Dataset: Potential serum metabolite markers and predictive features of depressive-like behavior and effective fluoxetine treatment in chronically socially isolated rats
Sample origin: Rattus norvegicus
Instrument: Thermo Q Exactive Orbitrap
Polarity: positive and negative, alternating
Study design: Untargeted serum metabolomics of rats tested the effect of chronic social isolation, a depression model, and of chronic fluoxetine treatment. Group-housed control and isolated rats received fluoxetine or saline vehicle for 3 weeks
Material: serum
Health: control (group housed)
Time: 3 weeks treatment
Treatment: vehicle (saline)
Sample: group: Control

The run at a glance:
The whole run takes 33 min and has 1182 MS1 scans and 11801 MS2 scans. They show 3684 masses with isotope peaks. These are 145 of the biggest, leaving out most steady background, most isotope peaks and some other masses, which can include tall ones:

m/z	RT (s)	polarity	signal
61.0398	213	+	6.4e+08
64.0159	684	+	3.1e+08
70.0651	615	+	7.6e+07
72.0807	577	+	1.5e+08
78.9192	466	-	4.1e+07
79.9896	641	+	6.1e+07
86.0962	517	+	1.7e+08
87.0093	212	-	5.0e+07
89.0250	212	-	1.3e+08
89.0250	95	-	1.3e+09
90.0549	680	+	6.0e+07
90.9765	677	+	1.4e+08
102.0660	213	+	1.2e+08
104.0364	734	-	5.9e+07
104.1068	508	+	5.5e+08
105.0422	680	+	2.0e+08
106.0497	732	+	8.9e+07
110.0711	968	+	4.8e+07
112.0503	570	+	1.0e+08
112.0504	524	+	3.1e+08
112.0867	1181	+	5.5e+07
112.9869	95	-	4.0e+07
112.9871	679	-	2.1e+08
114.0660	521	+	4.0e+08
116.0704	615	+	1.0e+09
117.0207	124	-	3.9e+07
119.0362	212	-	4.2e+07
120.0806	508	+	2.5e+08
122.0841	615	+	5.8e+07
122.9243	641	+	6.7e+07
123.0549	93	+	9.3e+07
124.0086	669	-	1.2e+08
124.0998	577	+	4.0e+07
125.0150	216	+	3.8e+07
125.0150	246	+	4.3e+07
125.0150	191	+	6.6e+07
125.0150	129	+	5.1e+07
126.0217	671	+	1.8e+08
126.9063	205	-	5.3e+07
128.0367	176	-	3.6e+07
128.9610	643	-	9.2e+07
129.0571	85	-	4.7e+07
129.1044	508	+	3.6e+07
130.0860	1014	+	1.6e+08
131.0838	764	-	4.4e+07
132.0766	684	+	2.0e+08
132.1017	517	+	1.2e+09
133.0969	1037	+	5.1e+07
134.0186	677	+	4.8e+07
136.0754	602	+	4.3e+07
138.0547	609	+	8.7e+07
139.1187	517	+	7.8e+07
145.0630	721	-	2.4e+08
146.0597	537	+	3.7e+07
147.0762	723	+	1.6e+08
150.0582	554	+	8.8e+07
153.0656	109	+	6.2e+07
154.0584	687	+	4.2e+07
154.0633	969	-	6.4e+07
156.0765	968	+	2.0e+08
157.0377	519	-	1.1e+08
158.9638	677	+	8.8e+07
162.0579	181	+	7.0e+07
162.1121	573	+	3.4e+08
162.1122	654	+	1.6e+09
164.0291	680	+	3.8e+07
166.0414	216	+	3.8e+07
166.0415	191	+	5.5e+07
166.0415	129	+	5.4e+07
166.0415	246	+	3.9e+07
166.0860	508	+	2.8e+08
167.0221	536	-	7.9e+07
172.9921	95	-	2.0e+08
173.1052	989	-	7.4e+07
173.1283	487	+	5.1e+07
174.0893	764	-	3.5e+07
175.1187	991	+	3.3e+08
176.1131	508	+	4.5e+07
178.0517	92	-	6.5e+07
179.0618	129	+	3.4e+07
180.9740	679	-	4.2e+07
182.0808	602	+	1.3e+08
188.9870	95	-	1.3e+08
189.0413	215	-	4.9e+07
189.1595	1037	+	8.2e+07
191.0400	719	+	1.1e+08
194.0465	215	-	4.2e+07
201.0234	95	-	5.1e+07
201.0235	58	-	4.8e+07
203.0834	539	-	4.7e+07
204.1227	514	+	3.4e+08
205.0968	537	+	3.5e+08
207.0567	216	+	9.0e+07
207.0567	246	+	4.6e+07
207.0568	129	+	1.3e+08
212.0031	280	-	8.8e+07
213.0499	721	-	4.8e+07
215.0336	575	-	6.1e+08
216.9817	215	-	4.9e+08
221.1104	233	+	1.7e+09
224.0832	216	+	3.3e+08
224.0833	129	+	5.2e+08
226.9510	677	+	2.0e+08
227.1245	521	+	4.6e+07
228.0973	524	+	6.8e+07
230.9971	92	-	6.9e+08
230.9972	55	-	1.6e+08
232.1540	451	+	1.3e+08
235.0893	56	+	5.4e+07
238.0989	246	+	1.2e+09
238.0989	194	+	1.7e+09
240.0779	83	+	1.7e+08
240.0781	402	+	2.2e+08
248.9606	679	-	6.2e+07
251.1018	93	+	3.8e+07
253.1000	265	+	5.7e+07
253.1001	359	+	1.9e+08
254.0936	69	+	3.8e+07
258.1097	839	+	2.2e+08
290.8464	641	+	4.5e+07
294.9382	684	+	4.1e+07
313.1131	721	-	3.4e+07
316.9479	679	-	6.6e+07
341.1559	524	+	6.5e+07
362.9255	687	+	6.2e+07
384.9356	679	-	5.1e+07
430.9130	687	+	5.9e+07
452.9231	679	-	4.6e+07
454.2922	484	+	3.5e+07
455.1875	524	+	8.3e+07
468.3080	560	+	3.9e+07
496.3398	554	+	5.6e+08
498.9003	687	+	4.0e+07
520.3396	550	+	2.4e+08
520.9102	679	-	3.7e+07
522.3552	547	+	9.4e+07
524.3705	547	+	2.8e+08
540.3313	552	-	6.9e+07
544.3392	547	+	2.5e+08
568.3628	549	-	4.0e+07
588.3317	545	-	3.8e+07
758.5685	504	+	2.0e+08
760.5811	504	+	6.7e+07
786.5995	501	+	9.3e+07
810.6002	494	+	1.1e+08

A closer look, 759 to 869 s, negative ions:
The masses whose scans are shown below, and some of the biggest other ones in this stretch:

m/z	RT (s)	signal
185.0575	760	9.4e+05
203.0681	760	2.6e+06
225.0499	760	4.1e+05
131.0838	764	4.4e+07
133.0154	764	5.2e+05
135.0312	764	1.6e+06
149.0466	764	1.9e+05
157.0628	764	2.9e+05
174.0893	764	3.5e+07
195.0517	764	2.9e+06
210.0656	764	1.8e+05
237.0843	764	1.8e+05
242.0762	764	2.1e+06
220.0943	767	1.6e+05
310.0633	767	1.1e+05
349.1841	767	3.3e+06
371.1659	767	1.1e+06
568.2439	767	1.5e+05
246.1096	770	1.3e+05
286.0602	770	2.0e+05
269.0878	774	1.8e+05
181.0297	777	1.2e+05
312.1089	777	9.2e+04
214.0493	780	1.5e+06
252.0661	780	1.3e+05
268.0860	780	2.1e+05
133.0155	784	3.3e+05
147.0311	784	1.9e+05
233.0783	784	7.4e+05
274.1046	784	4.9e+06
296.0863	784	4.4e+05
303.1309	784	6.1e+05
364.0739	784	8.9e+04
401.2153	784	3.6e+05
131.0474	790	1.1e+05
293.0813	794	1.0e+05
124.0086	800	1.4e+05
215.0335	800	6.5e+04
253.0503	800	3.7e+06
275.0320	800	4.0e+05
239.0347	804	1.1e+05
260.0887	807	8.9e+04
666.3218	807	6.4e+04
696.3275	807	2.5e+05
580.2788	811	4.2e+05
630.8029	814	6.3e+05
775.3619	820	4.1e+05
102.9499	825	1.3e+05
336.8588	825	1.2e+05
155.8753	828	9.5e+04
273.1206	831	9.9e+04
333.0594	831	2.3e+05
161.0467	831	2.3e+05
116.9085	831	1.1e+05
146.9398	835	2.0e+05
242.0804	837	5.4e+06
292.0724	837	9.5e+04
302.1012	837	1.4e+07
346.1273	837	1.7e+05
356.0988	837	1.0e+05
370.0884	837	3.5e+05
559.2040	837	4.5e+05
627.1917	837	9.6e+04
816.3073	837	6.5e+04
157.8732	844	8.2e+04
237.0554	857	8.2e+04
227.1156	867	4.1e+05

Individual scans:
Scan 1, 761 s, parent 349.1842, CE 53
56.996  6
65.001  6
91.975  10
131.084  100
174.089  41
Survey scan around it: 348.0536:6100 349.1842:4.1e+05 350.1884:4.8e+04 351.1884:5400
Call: Composition C12H25N6O6-; not identified further. This scan alone may not settle the call. Confidence 0.98.
Peak assignments: 174.089 C6H12N3O3-; 131.084 C5H11N2O2-

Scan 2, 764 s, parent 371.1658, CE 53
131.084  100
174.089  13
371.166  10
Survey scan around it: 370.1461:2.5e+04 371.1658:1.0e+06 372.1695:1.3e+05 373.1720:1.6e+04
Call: Composition C12H24N6NaO6-; not identified further. This ion alone may not settle the call. Confidence 0.98.
Peak assignments: 371.166 C12H24N6NaO6- precursor; 174.089 C6H12N3O3-

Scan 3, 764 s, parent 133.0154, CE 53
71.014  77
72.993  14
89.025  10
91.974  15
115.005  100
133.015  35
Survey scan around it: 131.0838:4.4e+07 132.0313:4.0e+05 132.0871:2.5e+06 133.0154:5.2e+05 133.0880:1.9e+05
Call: Precursor loses H2O to 115.005, CO2 to 89.025.

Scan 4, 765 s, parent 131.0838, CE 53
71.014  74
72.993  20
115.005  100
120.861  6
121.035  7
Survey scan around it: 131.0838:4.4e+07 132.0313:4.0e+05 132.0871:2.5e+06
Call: No confident match or formula.

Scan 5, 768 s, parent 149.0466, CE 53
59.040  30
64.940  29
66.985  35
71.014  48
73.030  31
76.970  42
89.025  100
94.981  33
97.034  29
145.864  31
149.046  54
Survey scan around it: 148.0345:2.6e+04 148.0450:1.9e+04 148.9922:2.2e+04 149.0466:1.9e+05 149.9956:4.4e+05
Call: Tentative composition C6H5N4O-. This scan alone may not settle the call. Much of the strong signal is not assigned to this ion.

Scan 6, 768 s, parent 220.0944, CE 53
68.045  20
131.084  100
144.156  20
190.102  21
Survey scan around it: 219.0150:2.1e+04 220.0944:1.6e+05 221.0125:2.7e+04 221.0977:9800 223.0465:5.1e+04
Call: Tentative composition C7H14N3O5-. This ion alone may not settle the call. Confidence 0.66.
Peak assignments: 131.084 C5H11N2O2- (loss of C2H3NO3)

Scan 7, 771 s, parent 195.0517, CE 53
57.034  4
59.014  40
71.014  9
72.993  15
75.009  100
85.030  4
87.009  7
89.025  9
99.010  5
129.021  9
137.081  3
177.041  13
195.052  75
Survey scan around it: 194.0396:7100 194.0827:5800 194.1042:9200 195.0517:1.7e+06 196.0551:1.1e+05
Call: Tentative: Gluconic acid (C6H12O7, [M-H]-), OC(C(=O)O)C(O)C(O)C(O)CO, or a close isomer. Belongs to Organooxygen compounds.
Peak assignments: 195.052 C6H11O7- precursor; 129.021 C5H5O4-; 99.010 C4H3O3-; 89.025 C3H5O3-; 87.009 C3H3O3-; 85.030 C4H5O2-; 75.009 C2H3O3-; 72.993 C2HO3-; 71.014 C3H3O2-; 59.014 C2H3O2-; 57.034 C3H5O-

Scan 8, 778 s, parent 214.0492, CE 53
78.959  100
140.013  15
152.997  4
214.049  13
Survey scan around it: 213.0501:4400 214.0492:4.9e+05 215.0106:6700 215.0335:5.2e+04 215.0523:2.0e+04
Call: Composition C5H13NO6P-; not identified further. Confidence 1.00. Likely class: Glycerophospholipids.
Peak assignments: 214.049 C5H13NO6P- precursor; 140.013 C2H7NO4P- (loss of C3H6O2); 78.959 O3P-

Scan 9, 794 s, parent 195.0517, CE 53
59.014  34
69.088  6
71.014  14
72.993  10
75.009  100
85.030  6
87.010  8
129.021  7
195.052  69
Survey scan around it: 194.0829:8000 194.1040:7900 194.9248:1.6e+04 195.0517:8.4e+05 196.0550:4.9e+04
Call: Formula C6H12O7, ion [M-H]-. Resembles Gluconic acid (O=C(O)C(O)C(O)C(O)C(O)CO) but not peak for peak; possibly an isomer. (Organooxygen compounds).
Peak assignments: 195.052 C6H11O7- precursor; 87.010 C3H3O3-; 85.030 C4H5O2-; 75.009 C2H3O3-; 72.993 C2HO3-; 71.014 C3H3O2-; 59.014 C2H3O2-

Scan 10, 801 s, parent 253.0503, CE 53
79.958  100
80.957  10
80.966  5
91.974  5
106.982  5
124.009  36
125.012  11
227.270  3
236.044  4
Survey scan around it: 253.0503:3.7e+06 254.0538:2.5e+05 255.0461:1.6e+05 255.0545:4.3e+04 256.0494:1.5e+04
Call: Likely Glutaurine, NC(CCC(=O)NCCS(=O)(=O)O)C(=O)O (C7H14N2O6S, [M-H]-). Confidence 0.71. Likely class: Carboxylic acids and derivatives.
Peak assignments: 124.009 C2H6NO3S- taurine; 80.966 HO3S-
Ranked candidates for C7H14N2O6S [M-H]-: Glutaurine, NC(CCC(=O)NCCS(=O)(=O)O)C(=O)O 71%; other 29%

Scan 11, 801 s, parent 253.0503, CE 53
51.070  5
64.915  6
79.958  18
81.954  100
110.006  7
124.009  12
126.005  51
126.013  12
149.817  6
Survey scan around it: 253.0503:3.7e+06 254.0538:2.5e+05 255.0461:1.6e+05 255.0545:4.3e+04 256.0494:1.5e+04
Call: Tentative composition C7H13N2O6S-. This scan alone may not settle the call. Much of the strong signal is not assigned to this ion.

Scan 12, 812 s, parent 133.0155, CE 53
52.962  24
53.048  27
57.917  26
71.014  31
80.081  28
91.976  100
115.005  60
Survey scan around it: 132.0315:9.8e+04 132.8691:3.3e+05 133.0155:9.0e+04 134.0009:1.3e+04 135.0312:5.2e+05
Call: Precursor loses H2O to 115.005. The spectrum may be mixed.

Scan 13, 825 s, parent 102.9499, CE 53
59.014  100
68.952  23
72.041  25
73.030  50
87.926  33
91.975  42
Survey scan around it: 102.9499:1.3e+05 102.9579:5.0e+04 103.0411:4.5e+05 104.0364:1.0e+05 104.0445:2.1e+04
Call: No confident match or formula. The spectrum may be mixed.

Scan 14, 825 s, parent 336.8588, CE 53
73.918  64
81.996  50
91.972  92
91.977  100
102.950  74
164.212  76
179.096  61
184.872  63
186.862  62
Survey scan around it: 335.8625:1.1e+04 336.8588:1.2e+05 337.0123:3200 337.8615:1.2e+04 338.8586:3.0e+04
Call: Reads as inorganic or metal-containing ion. Confidence 0.65.

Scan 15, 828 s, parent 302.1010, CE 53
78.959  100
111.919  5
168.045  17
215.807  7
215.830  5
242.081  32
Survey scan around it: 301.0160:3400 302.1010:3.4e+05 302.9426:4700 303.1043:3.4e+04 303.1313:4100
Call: Composition C9H21NO8P-; not identified further. Confidence 1.00. Likely class: Organic phosphoric acids and derivatives.
Peak assignments: 242.081 C7H17NO6P- (loss of C2H4O2); 168.045 C4H11NO4P-; 78.959 O3P-

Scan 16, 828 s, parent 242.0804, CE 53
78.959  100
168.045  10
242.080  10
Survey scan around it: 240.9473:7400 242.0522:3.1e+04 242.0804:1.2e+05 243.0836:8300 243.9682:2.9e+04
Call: Appears at about the same time as scan 15, which has this ion among its fragments, so it may be a piece broken off in the ion source. Without that clue: Ion C7H17NO6P-, likely [M-H]- of C7H18NO6P; structure open. Confidence 0.82.
Peak assignments: 242.080 C7H17NO6P- precursor; 168.045 C4H11NO4P- (loss of C3H6O2); 78.959 O3P-

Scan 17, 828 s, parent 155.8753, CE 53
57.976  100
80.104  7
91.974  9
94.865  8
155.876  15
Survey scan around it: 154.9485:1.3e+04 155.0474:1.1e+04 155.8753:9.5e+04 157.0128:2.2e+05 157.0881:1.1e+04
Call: Reads as inorganic or metal-containing ion. Confidence 0.65.

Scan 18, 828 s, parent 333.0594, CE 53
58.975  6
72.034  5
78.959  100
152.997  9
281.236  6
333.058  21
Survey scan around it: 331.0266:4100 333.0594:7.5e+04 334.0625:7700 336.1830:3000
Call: Ion C9H18O11P-, likely [M-H]- of C9H19O11P; structure open. This scan alone may not settle the call. Confidence 0.91.
Peak assignments: 333.058 C9H18O11P- precursor; 152.997 C3H6O5P-; 78.959 O3P-
Ranked candidates for C9H19O11P [M-H]-: Glycerylphosphoinositol, O=P(O)(OCC(O)CO)OC1C(O)C(O)C(O)C(O)C1O 34%; O=P(O)(OCC(O)CO)OC1OC(CO)C(O)C(O)C1O 5%; O=P(O)(OC(CO)CO)OC1C(O)C(O)C(O)C(O)C1O (in silico) 3%; other 58%

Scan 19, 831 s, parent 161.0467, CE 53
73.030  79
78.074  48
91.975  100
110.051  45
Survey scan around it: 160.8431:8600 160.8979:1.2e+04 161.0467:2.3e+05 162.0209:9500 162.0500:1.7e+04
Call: Tentative composition C7H5N4O-. This ion alone may not settle the call. Much of the strong signal is not assigned to this ion.

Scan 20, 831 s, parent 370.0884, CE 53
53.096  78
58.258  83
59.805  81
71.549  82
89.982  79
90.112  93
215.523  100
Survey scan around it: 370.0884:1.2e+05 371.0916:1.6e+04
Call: Tentative composition C10H22NNaO10P-. This ion alone may not settle the call. Much of the strong signal is not assigned to this ion.

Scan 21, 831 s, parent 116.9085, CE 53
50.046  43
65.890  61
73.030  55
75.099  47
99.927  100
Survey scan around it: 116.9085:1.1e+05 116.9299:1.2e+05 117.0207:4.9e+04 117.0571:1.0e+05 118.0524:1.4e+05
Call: Reads as inorganic or metal-containing ion. This scan alone may not settle the call. Confidence 0.78. The spectrum may be mixed.

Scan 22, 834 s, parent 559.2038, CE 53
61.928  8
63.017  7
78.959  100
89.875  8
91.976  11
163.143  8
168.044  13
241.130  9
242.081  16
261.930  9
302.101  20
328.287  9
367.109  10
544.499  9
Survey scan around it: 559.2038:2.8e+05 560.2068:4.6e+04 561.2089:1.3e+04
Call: Not annotated.

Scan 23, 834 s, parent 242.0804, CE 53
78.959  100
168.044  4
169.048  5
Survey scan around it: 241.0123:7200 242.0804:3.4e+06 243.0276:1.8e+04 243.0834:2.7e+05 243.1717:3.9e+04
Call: Elutes with scan 15, whose fragments include this mass, so it may be a piece formed before the scan. Going by this scan only: Ion C7H17NO6P-, likely [M-H]- of C7H18NO6P; structure open. Confidence 0.82.
Peak assignments: 78.959 O3P-

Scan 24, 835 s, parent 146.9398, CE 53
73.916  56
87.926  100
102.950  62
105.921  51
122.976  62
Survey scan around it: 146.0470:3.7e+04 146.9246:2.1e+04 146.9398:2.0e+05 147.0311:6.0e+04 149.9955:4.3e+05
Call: Reads as inorganic or metal-containing ion. Confidence 0.65.

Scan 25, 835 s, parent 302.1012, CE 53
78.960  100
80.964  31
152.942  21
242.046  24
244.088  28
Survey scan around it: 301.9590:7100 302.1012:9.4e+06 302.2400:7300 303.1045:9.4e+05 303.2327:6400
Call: Tentative composition C9H21NO8P-. This ion alone may not settle the call.

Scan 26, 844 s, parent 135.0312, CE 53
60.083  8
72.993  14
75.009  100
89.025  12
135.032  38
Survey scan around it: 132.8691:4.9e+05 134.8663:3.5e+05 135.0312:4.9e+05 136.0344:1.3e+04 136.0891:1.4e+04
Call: Tentative composition C5H3N4O-. This ion alone may not settle the call.

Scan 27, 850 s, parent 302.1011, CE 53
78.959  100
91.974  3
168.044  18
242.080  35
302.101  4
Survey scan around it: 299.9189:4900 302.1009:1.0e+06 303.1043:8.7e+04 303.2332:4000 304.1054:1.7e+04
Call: Composition C9H21NO8P-; not identified further. Confidence 1.00. Likely class: Organic phosphoric acids and derivatives.
Peak assignments: 302.101 C9H21NO8P- precursor; 242.080 C7H17NO6P- (loss of C2H4O2); 168.044 C4H11NO4P-; 78.959 O3P-

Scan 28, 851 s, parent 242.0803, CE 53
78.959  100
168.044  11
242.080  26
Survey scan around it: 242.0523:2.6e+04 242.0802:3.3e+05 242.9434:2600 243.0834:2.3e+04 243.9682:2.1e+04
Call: This mass peaks at the same time as that of scan 15, which has this ion among its fragments, so it may be a piece broken off in the ion source. From this scan alone: Composition C7H17NO6P-; not identified further. Confidence 1.00. Likely class: Organic phosphoric acids and derivatives.
Peak assignments: 242.080 C7H17NO6P- precursor; 168.044 C4H11NO4P- (loss of C3H6O2); 78.959 O3P-

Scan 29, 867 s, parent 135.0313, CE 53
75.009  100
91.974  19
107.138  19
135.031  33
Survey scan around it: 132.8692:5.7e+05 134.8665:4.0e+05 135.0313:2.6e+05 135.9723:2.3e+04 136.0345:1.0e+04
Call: Tentative composition C5H3N4O-. The spectrum may be mixed.

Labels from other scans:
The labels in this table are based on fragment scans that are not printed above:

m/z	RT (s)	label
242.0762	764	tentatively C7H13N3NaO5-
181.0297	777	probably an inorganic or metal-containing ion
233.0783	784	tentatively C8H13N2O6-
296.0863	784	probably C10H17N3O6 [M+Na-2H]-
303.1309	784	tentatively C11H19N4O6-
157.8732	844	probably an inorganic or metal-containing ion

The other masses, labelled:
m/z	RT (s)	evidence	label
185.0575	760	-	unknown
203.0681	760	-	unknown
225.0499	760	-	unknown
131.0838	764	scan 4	unknown
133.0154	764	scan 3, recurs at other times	unknown (perhaps background, or a peak's tail)
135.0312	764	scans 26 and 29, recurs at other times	tentatively C5H3N4O- (perhaps background, or a peak's tail)
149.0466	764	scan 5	tentatively C6H5N4O- (the spectrum may be mixed)
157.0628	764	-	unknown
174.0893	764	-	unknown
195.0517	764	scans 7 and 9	tentatively Gluconic acid or an isomer, C6H12O7 [M-H]-
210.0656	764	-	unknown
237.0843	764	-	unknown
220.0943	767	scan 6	tentatively C7H14N3O5-, which with 349.1841 and 371.1659 fits [M+HCOO]- of C6H13N3O3
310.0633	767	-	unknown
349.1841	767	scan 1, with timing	probably [2M-H]- of the molecule that gives 220.0943 (tentatively C6H13N3O3)
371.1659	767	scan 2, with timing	probably [2M+Na-2H]- of the molecule that gives 220.0943 (tentatively C6H13N3O3)
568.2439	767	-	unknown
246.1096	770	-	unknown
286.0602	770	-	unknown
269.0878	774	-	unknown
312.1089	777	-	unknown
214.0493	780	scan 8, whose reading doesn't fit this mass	unknown
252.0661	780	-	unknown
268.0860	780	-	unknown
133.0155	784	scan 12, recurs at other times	unknown (perhaps background, or a peak's tail)
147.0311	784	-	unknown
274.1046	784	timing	probably [M-H]- of the molecule that gives 296.0863 (C10H17N3O6)
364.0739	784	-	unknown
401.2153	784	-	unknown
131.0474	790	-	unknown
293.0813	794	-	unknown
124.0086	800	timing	probably an in-source fragment of the molecule that gives 253.0503 (likely Glutaurine)
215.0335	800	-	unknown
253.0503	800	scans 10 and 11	likely Glutaurine, C7H14N2O6S [M-H]-
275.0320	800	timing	probably [M+Na-2H]- of the molecule that gives 253.0503 (likely Glutaurine)
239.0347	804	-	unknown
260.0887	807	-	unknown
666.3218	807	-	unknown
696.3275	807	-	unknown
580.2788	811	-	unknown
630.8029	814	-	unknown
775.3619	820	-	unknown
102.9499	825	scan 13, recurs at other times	unknown (perhaps background, or a peak's tail)
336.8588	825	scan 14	probably an inorganic or metal-containing ion
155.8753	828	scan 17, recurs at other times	probably an inorganic or metal-containing ion (perhaps background, or a peak's tail)
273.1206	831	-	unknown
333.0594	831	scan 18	probably C9H19O11P [M-H]-
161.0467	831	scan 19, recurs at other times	tentatively C7H5N4O- (the spectrum may be mixed) (perhaps background, or a peak's tail)
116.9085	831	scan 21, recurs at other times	probably an inorganic or metal-containing ion (perhaps background, or a peak's tail)
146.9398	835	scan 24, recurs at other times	probably an inorganic or metal-containing ion (perhaps background, or a peak's tail)
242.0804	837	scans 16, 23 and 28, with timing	C7H17NO6P-, probably an in-source fragment of the molecule that gives 302.1012 (C9H21NO8P-)
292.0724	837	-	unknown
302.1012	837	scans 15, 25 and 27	C9H21NO8P-
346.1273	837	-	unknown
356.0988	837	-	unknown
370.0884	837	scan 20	tentatively C10H22NNaO10P- (the spectrum may be mixed)
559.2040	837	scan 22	unknown
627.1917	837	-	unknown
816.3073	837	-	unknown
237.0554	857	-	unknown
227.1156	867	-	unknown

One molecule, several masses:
- At 767 s, 3 masses probably come from one molecule, C6H13N3O3: 220.0943 [M+HCOO]-, 349.1841 [2M-H]- and 371.1659 [2M+Na-2H]-.
- At 784 s, 2 masses probably come from one molecule, C10H17N3O6: 296.0863 [M+Na-2H]- and 274.1046 [M-H]-.
- At 800 s, 3 masses probably come from one molecule, likely Glutaurine (C7H14N2O6S): 253.0503 [M-H]-, 275.0320 [M+Na-2H]- and 124.0086 fragment.